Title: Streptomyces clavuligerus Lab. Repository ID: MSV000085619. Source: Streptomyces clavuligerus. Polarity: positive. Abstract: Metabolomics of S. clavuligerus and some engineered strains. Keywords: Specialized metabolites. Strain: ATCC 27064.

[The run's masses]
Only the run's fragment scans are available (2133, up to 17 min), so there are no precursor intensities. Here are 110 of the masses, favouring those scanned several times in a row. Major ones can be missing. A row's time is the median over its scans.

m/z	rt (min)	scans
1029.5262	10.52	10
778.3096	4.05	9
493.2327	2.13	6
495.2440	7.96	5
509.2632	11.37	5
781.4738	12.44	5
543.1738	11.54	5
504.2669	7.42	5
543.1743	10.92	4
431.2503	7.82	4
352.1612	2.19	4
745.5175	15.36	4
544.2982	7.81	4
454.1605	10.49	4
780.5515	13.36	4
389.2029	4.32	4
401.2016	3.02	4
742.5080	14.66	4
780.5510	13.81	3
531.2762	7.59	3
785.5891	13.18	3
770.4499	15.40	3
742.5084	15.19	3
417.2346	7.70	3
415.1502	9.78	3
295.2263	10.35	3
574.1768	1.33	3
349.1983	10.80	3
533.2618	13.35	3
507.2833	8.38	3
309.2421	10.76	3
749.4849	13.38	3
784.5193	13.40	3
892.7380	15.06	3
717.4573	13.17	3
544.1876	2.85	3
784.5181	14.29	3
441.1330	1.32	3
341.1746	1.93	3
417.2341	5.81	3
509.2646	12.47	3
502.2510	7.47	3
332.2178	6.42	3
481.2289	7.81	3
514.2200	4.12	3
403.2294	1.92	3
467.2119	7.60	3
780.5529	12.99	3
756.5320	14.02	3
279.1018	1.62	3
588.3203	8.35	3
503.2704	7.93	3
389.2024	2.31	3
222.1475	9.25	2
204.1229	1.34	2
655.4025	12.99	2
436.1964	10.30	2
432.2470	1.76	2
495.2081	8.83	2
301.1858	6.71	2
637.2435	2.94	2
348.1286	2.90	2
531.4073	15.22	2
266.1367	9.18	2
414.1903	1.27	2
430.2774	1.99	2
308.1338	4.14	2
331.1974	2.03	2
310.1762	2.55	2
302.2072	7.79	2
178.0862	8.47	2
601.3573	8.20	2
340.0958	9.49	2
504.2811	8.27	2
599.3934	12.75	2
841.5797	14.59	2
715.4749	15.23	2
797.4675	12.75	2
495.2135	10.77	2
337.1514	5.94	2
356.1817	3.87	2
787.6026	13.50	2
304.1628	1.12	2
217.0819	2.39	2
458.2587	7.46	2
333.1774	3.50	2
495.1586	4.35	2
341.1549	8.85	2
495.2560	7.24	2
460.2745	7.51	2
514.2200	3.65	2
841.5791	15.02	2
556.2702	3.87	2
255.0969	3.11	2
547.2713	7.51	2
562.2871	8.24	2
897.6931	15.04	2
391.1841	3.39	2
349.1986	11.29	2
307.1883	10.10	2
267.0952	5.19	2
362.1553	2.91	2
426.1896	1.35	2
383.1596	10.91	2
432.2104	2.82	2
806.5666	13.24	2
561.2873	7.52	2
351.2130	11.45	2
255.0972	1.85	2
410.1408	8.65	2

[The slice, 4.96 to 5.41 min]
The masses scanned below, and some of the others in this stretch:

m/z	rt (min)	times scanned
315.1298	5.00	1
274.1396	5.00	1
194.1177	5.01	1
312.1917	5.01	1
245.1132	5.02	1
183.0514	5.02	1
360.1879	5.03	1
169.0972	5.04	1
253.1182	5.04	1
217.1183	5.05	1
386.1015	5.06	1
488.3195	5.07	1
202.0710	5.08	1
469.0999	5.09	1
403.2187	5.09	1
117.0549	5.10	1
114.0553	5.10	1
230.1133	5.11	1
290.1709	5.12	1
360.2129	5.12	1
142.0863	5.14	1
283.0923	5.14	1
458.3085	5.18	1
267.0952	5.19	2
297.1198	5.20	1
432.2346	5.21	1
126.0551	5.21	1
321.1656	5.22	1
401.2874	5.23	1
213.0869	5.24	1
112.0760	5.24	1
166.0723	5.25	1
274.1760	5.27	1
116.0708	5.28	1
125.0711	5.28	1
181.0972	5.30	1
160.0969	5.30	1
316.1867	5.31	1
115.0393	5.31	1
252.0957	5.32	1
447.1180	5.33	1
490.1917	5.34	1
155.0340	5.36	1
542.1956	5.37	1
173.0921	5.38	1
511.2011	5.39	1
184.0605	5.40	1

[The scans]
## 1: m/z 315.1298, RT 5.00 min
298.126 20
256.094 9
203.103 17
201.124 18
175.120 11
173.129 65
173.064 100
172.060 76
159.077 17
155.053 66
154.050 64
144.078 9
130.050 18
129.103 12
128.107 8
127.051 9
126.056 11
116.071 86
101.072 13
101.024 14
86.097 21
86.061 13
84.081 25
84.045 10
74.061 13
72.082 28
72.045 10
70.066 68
C12H19N4O6+; most likely C12H18N4O6 as [M+H]+. No structure assigned. This scan alone may not settle the call. Estimated probability 0.80.
Annotated peaks:
- 70.066 C4H8N+
- 72.045 C3H6NO+
- 72.082 C4H10N+
- 74.061 C3H8NO+
- 84.045 C4H6NO+
- 84.081 C5H10N+
- 86.061 C4H8NO+
- 86.097 C5H12N+
- 101.024 C4H5O3+
- 101.072 C4H9N2O+
- 116.071 C5H10NO2+
- 126.056 C6H8NO2+
- 127.051 C5H7N2O2+
- 128.107 C7H14NO+
- 129.103 C6H13N2O+
- 130.050 C5H8NO3+
- 144.078 C5H10N3O2+
- 154.050 C7H8NO3+
- 159.077 C6H11N2O3+
- 172.060 C7H10NO4+
- 173.129 C8H17N2O2+
- 175.120 C6H15N4O2+
- 201.124 C9H17N2O3+
- 203.103 C8H15N2O4+
- 256.094 C10H14N3O5+ (loss of C2H5NO)

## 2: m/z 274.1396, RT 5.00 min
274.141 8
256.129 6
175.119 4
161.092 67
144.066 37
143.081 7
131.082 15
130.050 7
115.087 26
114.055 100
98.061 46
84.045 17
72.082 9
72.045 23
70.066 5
C11H20N3O5+; most likely C11H19N3O5 as [M+H]+. No structure assigned. Estimated probability 0.99.
Annotated peaks:
- 70.066 C4H8N+
- 72.045 C3H6NO+
- 72.082 C4H10N+
- 84.045 C4H6NO+
- 98.061 C5H8NO+
- 114.055 C5H8NO2+
- 115.087 C5H11N2O+
- 130.050 C5H8NO3+
- 131.082 C5H11N2O2+
- 143.081 C6H11N2O2+
- 144.066 C6H10NO3+
- 161.092 C6H13N2O3+
- 256.129 C11H18N3O4+ (loss of H2O)
- 274.141 C11H20N3O5+ (precursor)
Ranked candidates for C11H19N3O5 [M+H]+:
- CNC(=O)CCC(NC(=O)CCNC(C)=O)C(=O)O (in silico), p=0.13
- CC(=O)NC(C)C(=O)NC(C)C(=O)NC(C)C(=O)O, p=0.12
- none of these, p=0.75

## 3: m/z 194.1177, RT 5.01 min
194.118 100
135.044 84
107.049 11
Ion formula C11H16NO2+; adduct and structure open. Estimated probability 1.00.
Annotated peaks:
- 107.049 C7H7O+ (loss of C4H9NO)
- 135.044 C8H7O2+ (loss of C3H9N)
- 194.118 C11H16NO2+ (precursor)

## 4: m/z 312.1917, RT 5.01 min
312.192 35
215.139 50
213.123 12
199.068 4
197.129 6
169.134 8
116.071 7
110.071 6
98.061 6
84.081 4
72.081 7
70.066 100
C15H26N3O4+; most likely C15H25N3O4 as [M+H]+. No structure assigned. Estimated probability 0.99.
Annotated peaks:
- 70.066 C4H8N+
- 72.081 C4H10N+
- 84.081 C5H10N+
- 98.061 C5H8NO+
- 110.071 C5H8N3+
- 116.071 C5H10NO2+
- 169.134 C9H17N2O+
- 197.129 C10H17N2O2+
- 213.123 C10H17N2O3+ (loss of C5H9NO)
- 215.139 C10H19N2O3+ (loss of C5H7NO)
- 312.192 C15H26N3O4+ (precursor)
Ranked candidates for C15H25N3O4 [M+H]+:
- Pro-Pro-Val, CC(C)C(NC(=O)C1CCCN1C(=O)C1CCCN1)C(=O)O, p=0.39
- Val-pro-pro, CC(C)C(N)C(=O)N1CCCC1C(=O)N1CCCC1C(=O)O, p=0.11
- Pro-Val-Pro, CC(C)C(NC(=O)C1CCCN1)C(=O)N1CCCC1C(=O)O, p=0.07
- none of these, p=0.43

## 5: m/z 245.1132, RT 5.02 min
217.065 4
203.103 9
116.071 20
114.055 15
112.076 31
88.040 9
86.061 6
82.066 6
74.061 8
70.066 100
C10H17N2O5+; most likely C10H16N2O5 as [M+H]+. No structure assigned. Estimated probability 0.97.
Annotated peaks:
- 70.066 C4H8N+
- 74.061 C3H8NO+
- 82.066 C5H8N+
- 86.061 C4H8NO+
- 88.040 C3H6NO2+
- 112.076 C6H10NO+
- 114.055 C5H8NO2+
- 116.071 C5H10NO2+
- 203.103 C8H15N2O4+ (loss of C2H2O)
Ranked candidates for C10H16N2O5 [M+H]+:
- CC(=O)N1CCCC1C(=O)NC(CO)C(=O)O (in silico), p=0.09
- Prolylglutamic acid, O=C(O)CCC(NC(=O)C1CCCN1)C(=O)O, p=0.03
- none of these, p=0.88

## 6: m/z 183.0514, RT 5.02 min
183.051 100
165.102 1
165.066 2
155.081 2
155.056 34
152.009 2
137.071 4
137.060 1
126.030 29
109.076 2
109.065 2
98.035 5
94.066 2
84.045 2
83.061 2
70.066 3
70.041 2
C6H7N4O3+; most likely C6H6N4O3 as [M+H]+. No structure assigned. Estimated probability 0.94.
Annotated peaks:
- 83.061 C4H7N2+ (loss of C2N2O3)
- 84.045 C4H6NO+ (loss of C2HN3O2)
- 98.035 C3H4N3O+ (loss of C3H3NO2)
- 126.030 C4H4N3O2+ (loss of C2H3NO)
- 155.056 C5H7N4O2+ (loss of CO)
- 183.051 C6H7N4O3+ (precursor)
Ranked candidates for C6H6N4O3 [M+H]+:
- 1-methyluric acid, Cn1c(=O)[nH]c2[nH]c(=O)[nH]c2c1=O, p=0.43
- CN1C(=O)NC(=N)C(=NC=O)C1=O, p=0.10
- none of these, p=0.47

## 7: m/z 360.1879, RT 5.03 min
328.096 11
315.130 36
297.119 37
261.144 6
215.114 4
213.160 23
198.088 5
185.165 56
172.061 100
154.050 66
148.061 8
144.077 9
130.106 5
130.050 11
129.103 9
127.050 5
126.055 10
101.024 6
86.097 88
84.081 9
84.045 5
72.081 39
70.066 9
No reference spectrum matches. No formula scored well. Mass differences fit C2H7N to 315.130. Small ions: 172.061 C7H10NO4+, 154.050 C7H8NO3+, 148.061 C5H10NO4+, 144.077 C5H10N3O2+, 130.050 C5H8NO3+, 129.103 C6H13N2O+, 126.055 C6H8NO2+, 101.024 C4H5O3+, 86.097 C5H12N+, 84.081 C5H10N+.

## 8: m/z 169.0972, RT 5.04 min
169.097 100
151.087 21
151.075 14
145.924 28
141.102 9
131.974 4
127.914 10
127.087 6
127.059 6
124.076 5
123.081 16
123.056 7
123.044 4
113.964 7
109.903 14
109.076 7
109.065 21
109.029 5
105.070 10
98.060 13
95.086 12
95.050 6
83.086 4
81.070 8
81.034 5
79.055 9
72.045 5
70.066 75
Tentatively Cyclo(-Ala-Pro), CC1N=C(O)C2CCCN2C1=O (C8H12N2O2, [M+H]+). Estimated probability 0.56.
Annotated peaks:
- 70.066 C4H8N+ (loss of C4H5NO2)
- 72.045 C3H6NO+ (loss of C5H7NO)
- 79.055 C6H7+ (loss of C2H6N2O2)
- 81.034 C5H5O+ (loss of C3H8N2O)
- 81.070 C6H9+ (loss of C2H4N2O2)
- 83.086 C6H11+ (loss of C2H2N2O2)
- 95.050 C6H7O+ (loss of C2H6N2O)
- 95.086 C7H11+ (loss of CH2N2O2)
- 98.060 C5H8NO+ (loss of C3H5NO)
- 109.029 C6H5O2+ (loss of C2H8N2)
- 109.065 C7H9O+ (loss of CH4N2O)
- 109.076 C6H9N2+ (loss of C2H4O2)
- 123.044 C7H7O2+ (loss of CH6N2)
- 123.056 C6H7N2O+ (loss of C2H6O)
- 124.076 C7H10NO+ (loss of CH3NO)
- 127.087 C6H11N2O+ (loss of C2H2O)
- 141.102 C7H13N2O+ (loss of CO)
- 151.087 C8H11N2O+ (loss of H2O)
- 169.097 C8H13N2O2+ (precursor)
Ranked candidates for C8H12N2O2 [M+H]+:
- Cyclo(-Ala-Pro), CC1N=C(O)C2CCCN2C1=O, p=0.56
- N-prop-2-enoylpyrrolidine-2-carboxamide, C=CC(=O)NC(=O)C1CCCN1, p=0.04
- none of these, p=0.40

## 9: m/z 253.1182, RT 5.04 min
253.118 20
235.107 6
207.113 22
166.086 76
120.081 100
Tentative: Ser-phe (C12H16N2O4, [M+H]+), NC(CO)C(=O)NC(Cc1ccccc1)C(=O)O, or a close isomer.
Annotated peaks:
- 120.081 C8H10N+
- 166.086 C9H12NO2+ (loss of C3H5NO2)
- 207.113 C11H15N2O2+ (loss of CH2O2)
- 235.107 C12H15N2O3+ (loss of H2O)
- 253.118 C12H17N2O4+ (precursor)

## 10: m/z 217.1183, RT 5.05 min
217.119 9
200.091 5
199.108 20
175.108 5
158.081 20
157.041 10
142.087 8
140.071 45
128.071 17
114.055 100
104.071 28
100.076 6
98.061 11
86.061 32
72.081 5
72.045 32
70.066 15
C9H17N2O4+; most likely C9H16N2O4 as [M+H]+. No structure assigned. Estimated probability 0.98.
Annotated peaks:
- 70.066 C4H8N+
- 72.045 C3H6NO+
- 72.081 C4H10N+
- 86.061 C4H8NO+
- 98.061 C5H8NO+
- 100.076 C5H10NO+
- 104.071 C4H10NO2+
- 114.055 C5H8NO2+
- 128.071 C6H10NO2+ (loss of C3H7NO2)
- 140.071 C7H10NO2+ (loss of C2H7NO2)
- 142.087 C7H12NO2+ (loss of C2H5NO2)
- 158.081 C7H12NO3+ (loss of C2H5NO)
- 175.108 C7H15N2O3+ (loss of C2H2O)
- 199.108 C9H15N2O3+ (loss of H2O)
- 200.091 C9H14NO4+ (loss of NH3)
- 217.119 C9H17N2O4+ (precursor)
Ranked candidates for C9H16N2O4 [M+H]+:
- 4-(3-acetamidopropanoylamino)butanoic acid, CC(=O)NCCC(=O)NCCCC(=O)O (in silico), p=0.16
- 4-(2-acetamidopropanoylamino)butanoic acid, CC(=O)NC(C)C(=O)NCCCC(=O)O, p=0.05
- none of these, p=0.79

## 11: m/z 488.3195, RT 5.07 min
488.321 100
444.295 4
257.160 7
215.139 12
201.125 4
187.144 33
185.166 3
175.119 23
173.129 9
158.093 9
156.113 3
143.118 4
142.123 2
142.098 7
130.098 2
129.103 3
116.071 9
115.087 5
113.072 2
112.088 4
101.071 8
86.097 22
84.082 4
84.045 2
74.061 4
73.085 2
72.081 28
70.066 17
Best ion formula, uncertain: C21H42N7O6+. Estimated probability 0.58.
Annotated peaks:
- 70.066 C4H8N+
- 72.081 C4H10N+
- 74.061 C3H8NO+
- 84.045 C4H6NO+
- 84.082 C5H10N+
- 86.097 C5H12N+
- 101.071 C4H9N2O+
- 112.088 C5H10N3+
- 113.072 C5H9N2O+
- 115.087 C5H11N2O+
- 116.071 C5H10NO2+
- 129.103 C6H13N2O+
- 130.098 C5H12N3O+
- 142.098 C6H12N3O+
- 142.123 C8H16NO+
- 143.118 C7H15N2O+
- 156.113 C7H14N3O+
- 158.093 C6H12N3O2+
- 173.129 C8H17N2O2+
- 175.119 C6H15N4O2+
- 185.166 C10H21N2O+
- 187.144 C9H19N2O2+
- 215.139 C10H19N2O3+
- 257.160 C9H19N7O2+•
- 444.295 C19H38N7O5+ (loss of C2H4O)
- 488.321 C21H42N7O6+ (precursor)

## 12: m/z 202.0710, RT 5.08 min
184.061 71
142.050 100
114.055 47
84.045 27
C8H12NO5+; most likely C8H11NO5 as [M+H]+. No structure assigned. Estimated probability 0.77.
Annotated peaks:
- 84.045 C4H6NO+
- 114.055 C5H8NO2+ (loss of C3H4O3)
- 142.050 C6H8NO3+ (loss of C2H4O2)
- 184.061 C8H10NO4+ (loss of H2O)

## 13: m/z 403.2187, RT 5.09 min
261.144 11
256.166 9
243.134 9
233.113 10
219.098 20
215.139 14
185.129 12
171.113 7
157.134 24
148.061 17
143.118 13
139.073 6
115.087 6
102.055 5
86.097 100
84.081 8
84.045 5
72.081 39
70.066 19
C17H31N4O7+; most likely C17H30N4O7 as [M+H]+. No structure assigned. Estimated probability 0.85.
Annotated peaks:
- 70.066 C4H8N+
- 72.081 C4H10N+
- 84.045 C4H6NO+
- 84.081 C5H10N+
- 86.097 C5H12N+
- 102.055 C4H8NO2+
- 115.087 C5H11N2O+
- 143.118 C7H15N2O+
- 148.061 C5H10NO4+
- 157.134 C8H17N2O+
- 171.113 C8H15N2O2+
- 185.129 C9H17N2O2+
- 215.139 C10H19N2O3+
- 219.098 C8H15N2O5+
- 233.113 C9H17N2O5+
- 243.134 C11H19N2O4+
- 256.166 C12H22N3O3+
Ranked candidates for C17H30N4O7 [M+H]+:
- CC(C)CC(NC(=O)C(C)N)C(=O)NC(C)C(=O)NC(CCC(=O)O)C(=O)O, p=0.05
- CC(C)CC(N)C(=O)NC(C)C(=O)NC(C)C(=O)NC(CCC(=O)O)C(=O)O (in silico), p=0.05
- none of these, p=0.90

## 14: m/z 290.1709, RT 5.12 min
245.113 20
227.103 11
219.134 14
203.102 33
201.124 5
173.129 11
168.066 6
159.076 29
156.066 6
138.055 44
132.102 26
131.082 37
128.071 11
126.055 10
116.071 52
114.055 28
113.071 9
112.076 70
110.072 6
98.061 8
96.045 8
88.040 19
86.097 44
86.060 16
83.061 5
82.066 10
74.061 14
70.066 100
Best ion formula, uncertain: C12H24N3O5+. Estimated probability 0.71.
Annotated peaks:
- 70.066 C4H8N+
- 74.061 C3H8NO+
- 82.066 C5H8N+
- 83.061 C4H7N2+
- 86.060 C4H8NO+
- 86.097 C5H12N+
- 88.040 C3H6NO2+
- 96.045 C5H6NO+
- 98.061 C5H8NO+
- 110.072 C5H8N3+
- 112.076 C6H10NO+
- 113.071 C5H9N2O+
- 114.055 C5H8NO2+
- 116.071 C5H10NO2+
- 126.055 C6H8NO2+
- 128.071 C6H10NO2+
- 131.082 C5H11N2O2+
- 132.102 C6H14NO2+
- 138.055 C7H8NO2+
- 156.066 C7H10NO3+
- 159.076 C6H11N2O3+
- 173.129 C8H17N2O2+
- 201.124 C9H17N2O3+ (loss of C3H7NO2)
- 203.102 C8H15N2O4+ (loss of C4H9NO)
- 219.134 C9H19N2O4+ (loss of C3H5NO)
- 227.103 C10H15N2O4+
- 245.113 C10H17N2O5+ (loss of C2H7N)

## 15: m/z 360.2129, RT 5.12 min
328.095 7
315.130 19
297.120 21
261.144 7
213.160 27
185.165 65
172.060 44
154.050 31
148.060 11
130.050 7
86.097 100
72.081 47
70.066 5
C16H30N3O6+; most likely C16H29N3O6 as [M+H]+. No structure assigned. Estimated probability 0.92.
Annotated peaks:
- 70.066 C4H8N+
- 72.081 C4H10N+
- 86.097 C5H12N+
- 130.050 C5H8NO3+
- 148.060 C5H10NO4+
- 154.050 C7H8NO3+
- 172.060 C7H10NO4+
- 185.165 C10H21N2O+
- 213.160 C11H21N2O2+
- 261.144 C11H21N2O5+ (loss of C5H9NO)

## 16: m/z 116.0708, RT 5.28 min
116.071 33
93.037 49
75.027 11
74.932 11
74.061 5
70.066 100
[M+H]+ of C5H9NO2, probably Proline, O=C(O)C1CCCN1. Estimated probability 0.72. Likely class: Carboxylic acids and derivatives.
Annotated peaks:
- 70.066 C4H8N+ pyrrolinium (proline/pyrrolidine immonium)
- 74.061 C3H8NO+ (loss of C2H2O)
- 116.071 C5H10NO2+ (precursor)
Ranked candidates for C5H9NO2 [M+H]+:
- Proline, O=C(O)C1CCCN1, p=0.72
- 2-(prop-1-enylamino)acetic acid, CC=CNCC(=O)O, p=0.11
- 2-iminopentanoic acid, CCCC(=N)C(=O)O, p=0.03
- none of these, p=0.14

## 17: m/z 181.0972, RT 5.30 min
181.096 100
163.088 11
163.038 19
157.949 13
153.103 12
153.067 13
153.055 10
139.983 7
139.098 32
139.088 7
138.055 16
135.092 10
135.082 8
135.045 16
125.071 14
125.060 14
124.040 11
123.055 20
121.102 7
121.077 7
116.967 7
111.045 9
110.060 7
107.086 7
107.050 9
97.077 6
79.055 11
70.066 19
Best ion formula, uncertain: C9H13N2O2+. Estimated probability 0.63.
Annotated peaks:
- 70.066 C4H8N+
- 79.055 C6H7+
- 97.077 C5H9N2+ (loss of C4H4O2)
- 107.050 C7H7O+ (loss of C2H6N2O)
- 107.086 C8H11+ (loss of CH2N2O2)
- 110.060 C6H8NO+ (loss of C3H5NO)
- 111.045 C6H7O2+ (loss of C3H6N2)
- 121.077 C7H9N2+ (loss of C2H4O2)
- 123.055 C6H7N2O+ (loss of C3H6O)
- 124.040 C6H6NO2+ (loss of C3H7N)
- 125.060 C7H9O2+ (loss of C2H4N2)
- 125.071 C6H9N2O+ (loss of C3H4O)
- 135.045 C8H7O2+ (loss of CH6N2)
- 135.092 C8H11N2+ (loss of CH2O2)
- 138.055 C7H8NO2+ (loss of C2H5N)
- 153.067 C7H9N2O2+ (loss of C2H4)
- 153.103 C8H13N2O+ (loss of CO)
- 163.088 C9H11N2O+ (loss of H2O)
- 181.096 C9H13N2O2+ (precursor)

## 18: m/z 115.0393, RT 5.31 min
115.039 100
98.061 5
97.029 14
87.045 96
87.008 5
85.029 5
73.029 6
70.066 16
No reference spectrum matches. No formula scored well. Mass differences fit H2O to 97.029, CO to 87.045. Small ions: 97.029 C5H5O2+, 87.045 C4H7O2+, 85.029 C4H5O2+, 73.029 C3H5O2+.

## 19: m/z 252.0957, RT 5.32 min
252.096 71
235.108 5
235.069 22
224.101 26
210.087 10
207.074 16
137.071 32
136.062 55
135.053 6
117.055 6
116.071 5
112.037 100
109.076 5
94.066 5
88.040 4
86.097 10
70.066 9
Best ion formula, uncertain: C9H15N3NaO4+. Another ion of the same compound would help confirm this. Estimated probability 0.54.
Annotated peaks:
- 70.066 C4H8N+
- 86.097 C5H12N+
- 88.040 C3H6NO2+
- 94.066 C6H8N+
- 109.076 C6H9N2+
- 112.037 C3H7NNaO2+
- 116.071 C5H10NO2+
- 117.055 C5H9O3+
- 135.053 C5H8N2NaO+
- 137.071 C7H9N2O+
- 207.074 C8H12N2NaO3+ (loss of CH3NO)
- 224.101 C8H15N3NaO3+ (loss of CO)
- 235.069 C9H12N2NaO4+ (loss of NH3)
- 252.096 C9H15N3NaO4+ (precursor)

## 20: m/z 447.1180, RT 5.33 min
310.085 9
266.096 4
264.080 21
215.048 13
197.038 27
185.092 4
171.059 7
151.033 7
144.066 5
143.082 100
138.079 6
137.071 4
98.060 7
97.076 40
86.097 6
Tentatively Cephamycin C, COC1(NC(=O)CCCC(N)C(=O)O)C(=O)N2C(C(=O)O)=C(COC(N)=O)CSC21 (C16H22N4O9S, [M+H]+). Estimated probability 0.69.
Annotated peaks:
- 86.097 C5H12N+
- 97.076 C5H9N2+
- 98.060 C5H8NO+
- 137.071 C7H9N2O+
- 143.082 C6H11N2O2+
- 144.066 C6H10NO3+
- 151.033 C7H7N2S+
- 171.059 C7H11N2OS+
- 185.092 C8H13N2O3+
- 197.038 C8H9N2O2S+
- 215.048 C8H11N2O3S+
- 264.080 C12H14N3O2S+
- 266.096 C12H16N3O2S+
- 310.085 C13H16N3O4S+
Ranked candidates for C16H22N4O9S [M+H]+:
- Cephamycin C, COC1(NC(=O)CCCC(N)C(=O)O)C(=O)N2C(C(=O)O)=C(COC(N)=O)CSC21, p=0.69
- none of these, p=0.31

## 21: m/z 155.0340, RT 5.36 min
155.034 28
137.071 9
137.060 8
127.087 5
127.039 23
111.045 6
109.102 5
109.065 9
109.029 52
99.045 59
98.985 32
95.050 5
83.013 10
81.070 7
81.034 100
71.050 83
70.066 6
Likely patulin, O=C1C=C2C(=CCOC2O)O1 or a close isomer (C7H6O4, [M+H]+). Estimated probability 0.74.
Annotated peaks:
- 71.050 C4H7O+ (loss of C3O3)
- 81.034 C5H5O+ (loss of C2H2O3)
- 83.013 C4H3O2+ (loss of C3H4O2)
- 99.045 C5H7O2+ (loss of C2O2)
- 109.029 C6H5O2+ (loss of CH2O2)
- 111.045 C6H7O2+ (loss of CO2)
- 127.039 C6H7O3+ (loss of CO)
- 155.034 C7H7O4+ (precursor)
Ranked candidates for C7H6O4 [M+H]+:
- patulin, O=C1C=C2C(=CCOC2O)O1, p=0.49
- neopatulin, O=C1C=C2COC(O)C=C2O1, p=0.06
- none of these, p=0.45

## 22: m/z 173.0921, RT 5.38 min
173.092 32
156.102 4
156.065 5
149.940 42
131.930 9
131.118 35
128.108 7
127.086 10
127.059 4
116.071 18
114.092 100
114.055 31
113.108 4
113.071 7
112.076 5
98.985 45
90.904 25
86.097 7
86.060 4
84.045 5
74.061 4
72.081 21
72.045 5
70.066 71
C7H13N2O3+; most likely C7H12N2O3 as [M+H]+. No structure assigned. Estimated probability 0.75.
Annotated peaks:
- 70.066 C4H8N+
- 72.045 C3H6NO+
- 72.081 C4H10N+
- 74.061 C3H8NO+ (loss of C4H5NO2)
- 84.045 C4H6NO+ (loss of C3H7NO2)
- 86.060 C4H8NO+ (loss of C3H5NO2)
- 86.097 C5H12N+ (loss of C2HNO3)
- 112.076 C6H10NO+ (loss of CH3NO2)
- 113.071 C5H9N2O+ (loss of C2H4O2)
- 114.055 C5H8NO2+ (loss of C2H5NO)
- 114.092 C6H12NO+ (loss of CHNO2)
- 116.071 C5H10NO2+ (loss of C2H3NO)
- 127.086 C6H11N2O+ (loss of CH2O2)
- 156.065 C7H10NO3+ (loss of NH3)
- 173.092 C7H13N2O3+ (precursor)

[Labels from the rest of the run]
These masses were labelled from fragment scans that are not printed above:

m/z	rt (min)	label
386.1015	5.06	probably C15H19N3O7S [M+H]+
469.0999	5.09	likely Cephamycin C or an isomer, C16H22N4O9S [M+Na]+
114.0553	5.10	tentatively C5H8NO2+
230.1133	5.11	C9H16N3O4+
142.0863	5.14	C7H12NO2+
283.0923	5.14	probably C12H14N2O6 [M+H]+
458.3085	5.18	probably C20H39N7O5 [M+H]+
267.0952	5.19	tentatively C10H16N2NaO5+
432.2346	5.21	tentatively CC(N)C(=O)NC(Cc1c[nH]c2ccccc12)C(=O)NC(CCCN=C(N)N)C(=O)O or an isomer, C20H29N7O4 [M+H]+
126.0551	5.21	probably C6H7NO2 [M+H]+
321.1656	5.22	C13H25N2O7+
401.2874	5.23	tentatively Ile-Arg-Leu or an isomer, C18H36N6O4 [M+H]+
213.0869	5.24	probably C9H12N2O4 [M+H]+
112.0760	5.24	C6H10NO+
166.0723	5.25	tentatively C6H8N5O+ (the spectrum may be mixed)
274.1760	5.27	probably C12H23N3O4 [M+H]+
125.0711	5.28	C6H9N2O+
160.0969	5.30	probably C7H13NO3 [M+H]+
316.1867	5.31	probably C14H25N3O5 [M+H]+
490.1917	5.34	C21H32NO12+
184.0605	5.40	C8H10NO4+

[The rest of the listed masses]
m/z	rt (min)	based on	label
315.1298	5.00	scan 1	probably C12H18N4O6 [M+H]+
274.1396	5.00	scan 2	probably C11H19N3O5 [M+H]+
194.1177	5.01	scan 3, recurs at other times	C11H16NO2+ (perhaps background, or a peak's tail)
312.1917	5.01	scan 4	probably C15H25N3O4 [M+H]+
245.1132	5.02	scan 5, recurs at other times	probably C10H16N2O5 [M+H]+ (perhaps background, or a peak's tail)
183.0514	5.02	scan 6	probably C6H6N4O3 [M+H]+
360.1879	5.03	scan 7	unlabelled
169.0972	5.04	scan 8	tentatively Cyclo(-Ala-Pro), C8H12N2O2 [M+H]+
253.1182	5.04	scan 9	tentatively Ser-phe or an isomer, C12H16N2O4 [M+H]+
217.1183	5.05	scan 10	probably C9H16N2O4 [M+H]+
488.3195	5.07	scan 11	tentatively C21H42N7O6+
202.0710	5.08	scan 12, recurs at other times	probably C8H11NO5 [M+H]+ (perhaps background, or a peak's tail)
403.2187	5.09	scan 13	probably C17H30N4O7 [M+H]+
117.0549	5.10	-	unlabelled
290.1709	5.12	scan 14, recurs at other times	tentatively C12H24N3O5+ (perhaps background, or a peak's tail)
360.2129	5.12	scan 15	probably C16H29N3O6 [M+H]+
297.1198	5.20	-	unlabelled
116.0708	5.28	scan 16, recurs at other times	likely Proline, C5H9NO2 [M+H]+ (perhaps background, or a peak's tail)
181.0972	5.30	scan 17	tentatively C9H13N2O2+
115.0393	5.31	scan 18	unlabelled
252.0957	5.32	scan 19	tentatively C9H15N3NaO4+
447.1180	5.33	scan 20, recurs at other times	tentatively Cephamycin C, C16H22N4O9S [M+H]+ (perhaps background, or a peak's tail)
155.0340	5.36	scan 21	likely patulin or an isomer, C7H6O4 [M+H]+
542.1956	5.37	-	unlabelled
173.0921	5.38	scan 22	probably C7H12N2O3 [M+H]+
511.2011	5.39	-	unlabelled